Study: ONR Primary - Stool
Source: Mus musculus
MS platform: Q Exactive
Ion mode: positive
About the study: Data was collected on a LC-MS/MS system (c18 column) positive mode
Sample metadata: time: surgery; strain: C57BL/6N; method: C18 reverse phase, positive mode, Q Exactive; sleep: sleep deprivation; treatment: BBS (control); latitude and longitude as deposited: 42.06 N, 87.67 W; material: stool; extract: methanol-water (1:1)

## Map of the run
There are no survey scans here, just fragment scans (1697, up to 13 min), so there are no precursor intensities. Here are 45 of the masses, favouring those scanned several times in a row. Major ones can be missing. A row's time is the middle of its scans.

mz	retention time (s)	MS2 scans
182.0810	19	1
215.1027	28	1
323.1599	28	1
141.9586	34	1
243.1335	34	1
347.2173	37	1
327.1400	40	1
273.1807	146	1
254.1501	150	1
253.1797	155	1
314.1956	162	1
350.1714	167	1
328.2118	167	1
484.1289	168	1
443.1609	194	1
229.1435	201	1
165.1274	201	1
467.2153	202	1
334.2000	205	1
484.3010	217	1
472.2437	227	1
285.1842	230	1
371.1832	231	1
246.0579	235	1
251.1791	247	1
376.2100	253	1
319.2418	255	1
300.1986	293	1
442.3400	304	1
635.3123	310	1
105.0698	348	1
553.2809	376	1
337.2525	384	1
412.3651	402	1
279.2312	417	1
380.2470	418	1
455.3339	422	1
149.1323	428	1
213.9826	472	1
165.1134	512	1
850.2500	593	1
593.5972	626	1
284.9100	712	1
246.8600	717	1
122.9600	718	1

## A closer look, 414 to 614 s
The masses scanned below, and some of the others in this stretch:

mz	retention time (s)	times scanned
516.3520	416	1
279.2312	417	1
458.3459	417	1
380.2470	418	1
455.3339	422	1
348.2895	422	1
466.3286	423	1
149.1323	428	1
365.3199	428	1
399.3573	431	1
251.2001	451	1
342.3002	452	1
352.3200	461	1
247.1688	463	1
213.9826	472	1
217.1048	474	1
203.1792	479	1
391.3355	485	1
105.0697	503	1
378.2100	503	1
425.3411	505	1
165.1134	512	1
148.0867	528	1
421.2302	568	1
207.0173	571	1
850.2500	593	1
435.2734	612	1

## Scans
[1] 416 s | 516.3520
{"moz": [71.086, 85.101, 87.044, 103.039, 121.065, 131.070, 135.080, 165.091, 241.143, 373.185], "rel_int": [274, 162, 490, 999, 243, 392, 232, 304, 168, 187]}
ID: Tentatively CCCCCCCCCc1ccc(OCCOCCOCCOCCOCCOCC(=O)O)cc1 or a related isomer (C27H46O8, [M+NH4]+). Confidence 0.52.
Assigned peaks:
  373.185 C18H29O8+ (loss of C9H21N)
  241.143 C13H21O4+
  165.091 C10H13O2+
  135.080 C9H11O+
  131.070 C6H11O3+
  121.065 C8H9O+
  103.039 C4H7O3+
  87.044 C4H7O2+
  85.101 C6H13+
  71.086 C5H11+
Structure candidates for C27H46O8 [M+NH4]+, most likely first:
  CCCCCCCCCc1ccc(OCCOCCOCCOCCOCCOCC(=O)O)cc1 0.42
  CCC(C)CCC(CC)c1ccc(OCCOCCOCCOCCOCCOCC(=O)O)cc1 0.08
  none of these 0.50

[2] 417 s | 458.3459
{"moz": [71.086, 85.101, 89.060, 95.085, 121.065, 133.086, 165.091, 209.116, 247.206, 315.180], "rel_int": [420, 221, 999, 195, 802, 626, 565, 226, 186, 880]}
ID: Ion C25H48NO6+, likely [M+NH4]+ of C25H44O6; structure open. Confidence 0.97.
Assigned peaks:
  315.180 C16H27O6+ (loss of C9H21N)
  247.206 C17H27O+
  209.116 C12H17O3+
  165.091 C10H13O2+
  121.065 C8H9O+
  95.085 C7H11+
  85.101 C6H13+
  71.086 C5H11+
Structure candidates for C25H44O6 [M+NH4]+, most likely first:
  CCCCCCC(C)(C)c1ccc(OCCOCCOCCOCCOCCO)cc1 0.15
  CCCCCCCCCc1ccc(OCCOCCOCCOCCOCCO)cc1 0.12
  none of these 0.73

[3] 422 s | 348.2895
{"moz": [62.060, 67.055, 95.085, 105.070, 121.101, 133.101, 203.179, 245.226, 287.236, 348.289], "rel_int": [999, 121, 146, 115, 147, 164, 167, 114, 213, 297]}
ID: Lipid: NAE 20:4 (C22H37NO2, [M+H]+). The chain is known only by its carbons and double bonds.
Assigned peaks:
  348.289 C22H38NO2+ (precursor)
  287.236 C20H31O+ (loss of C2H7NO)
  245.226 C18H29+ (loss of C4H9NO2)
  203.179 C15H23+ (loss of C7H15NO2)
  133.101 C10H13+
  121.101 C9H13+
  105.070 C8H9+
  95.085 C7H11+
  67.055 C5H7+
  62.060 C2H8NO+

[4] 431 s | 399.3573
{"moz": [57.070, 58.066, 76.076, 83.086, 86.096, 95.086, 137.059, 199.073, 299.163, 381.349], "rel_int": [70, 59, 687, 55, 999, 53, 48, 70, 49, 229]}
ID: Ion C23H47N2O3+, likely [M+H]+ of C23H46N2O3; structure open. Confidence 0.91.
Assigned peaks:
  381.349 C23H45N2O2+ (loss of H2O)
  137.059 C8H9O2+
  95.086 C7H11+
  86.096 C5H12N+
  83.086 C6H11+
  76.076 C3H10NO+
  58.066 C3H8N+
  57.070 C4H9+

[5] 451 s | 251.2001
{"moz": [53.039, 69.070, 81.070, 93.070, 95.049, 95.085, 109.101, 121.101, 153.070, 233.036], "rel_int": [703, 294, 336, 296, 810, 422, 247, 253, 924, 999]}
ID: Composition C16H27O2+; not identified further. Confidence 1.00.
Assigned peaks:
  121.101 C9H13+ (loss of C7H14O2)
  109.101 C8H13+ (loss of C8H14O2)
  95.085 C7H11+ (loss of C9H16O2)
  95.049 C6H7O+ (loss of C10H20O)
  93.070 C7H9+ (loss of C9H18O2)
  81.070 C6H9+ (loss of C10H18O2)
  69.070 C5H9+ (loss of C11H18O2)
  53.039 C4H5+ (loss of C12H22O2)

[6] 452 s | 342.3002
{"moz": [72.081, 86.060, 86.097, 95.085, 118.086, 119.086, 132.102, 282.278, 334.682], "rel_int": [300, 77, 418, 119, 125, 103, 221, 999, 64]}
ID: Ion C20H40NO3+, likely [M+H]+ of C20H39NO3; structure open. Confidence 0.92.
Assigned peaks:
  282.278 C18H36NO+ (loss of C2H4O2)
  132.102 C6H14NO2+
  119.086 C9H11+
  118.086 C5H12NO2+
  95.085 C7H11+
  86.097 C5H12N+
  86.060 C4H8NO+
  72.081 C4H10N+

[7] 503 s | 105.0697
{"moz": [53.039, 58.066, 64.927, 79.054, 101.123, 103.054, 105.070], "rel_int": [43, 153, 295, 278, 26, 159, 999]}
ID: Composition C8H9+; not identified further.

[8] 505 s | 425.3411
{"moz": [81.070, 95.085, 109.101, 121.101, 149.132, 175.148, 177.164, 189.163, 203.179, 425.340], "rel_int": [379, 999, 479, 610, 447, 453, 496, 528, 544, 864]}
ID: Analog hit: Katonic acid | CC1(C(=O)O)CCC2(C)CCC3(C)C(=CCC4C5(C)CCC(O)C(C)(C)C5CCC43C)C2C1 | [M+H-H2O]+ | delta -14.0157 | -CH2. 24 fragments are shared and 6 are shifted. Ion formula C29H45O2+. The scaffold is a hypothesis.
Assigned peaks:
  425.340 C29H45O2+ (precursor)
  203.179 C15H23+
  189.163 C14H21+
  177.164 C13H21+
  175.148 C13H19+
  149.132 C11H17+
  121.101 C9H13+
  109.101 C8H13+
  95.085 C7H11+
  81.070 C6H9+

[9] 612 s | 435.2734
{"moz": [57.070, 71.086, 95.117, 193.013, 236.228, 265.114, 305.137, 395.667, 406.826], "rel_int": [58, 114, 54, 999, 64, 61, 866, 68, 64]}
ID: Small ions: 71.086 C5H11+, 57.070 C4H9+. Formula: undetermined. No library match.

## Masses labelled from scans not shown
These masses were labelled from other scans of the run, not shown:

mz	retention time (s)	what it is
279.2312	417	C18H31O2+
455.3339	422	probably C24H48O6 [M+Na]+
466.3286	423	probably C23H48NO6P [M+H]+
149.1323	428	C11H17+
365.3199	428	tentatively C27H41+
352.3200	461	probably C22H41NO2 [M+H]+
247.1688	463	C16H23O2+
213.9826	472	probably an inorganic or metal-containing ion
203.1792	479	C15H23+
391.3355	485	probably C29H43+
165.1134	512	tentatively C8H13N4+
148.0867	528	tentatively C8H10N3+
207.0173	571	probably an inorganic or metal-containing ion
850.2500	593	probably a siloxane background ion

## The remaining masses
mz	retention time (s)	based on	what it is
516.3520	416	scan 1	tentatively CCCCCCCCCc1ccc(OCCOCCOCCOCCOCCOCC(=O)O)cc1 or an isomer, C27H46O8 [M+NH4]+, usually a lab contaminant
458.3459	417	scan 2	probably C25H44O6 [M+NH4]+
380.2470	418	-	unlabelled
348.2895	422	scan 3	NAE 20:4, C22H37NO2 [M+H]+
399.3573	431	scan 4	probably C23H46N2O3 [M+H]+
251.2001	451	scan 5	C16H27O2+
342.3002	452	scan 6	probably C20H39NO3 [M+H]+
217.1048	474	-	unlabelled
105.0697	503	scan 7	probably C8H9+
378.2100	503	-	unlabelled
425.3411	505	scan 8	C29H45O2+
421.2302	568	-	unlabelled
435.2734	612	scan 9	unlabelled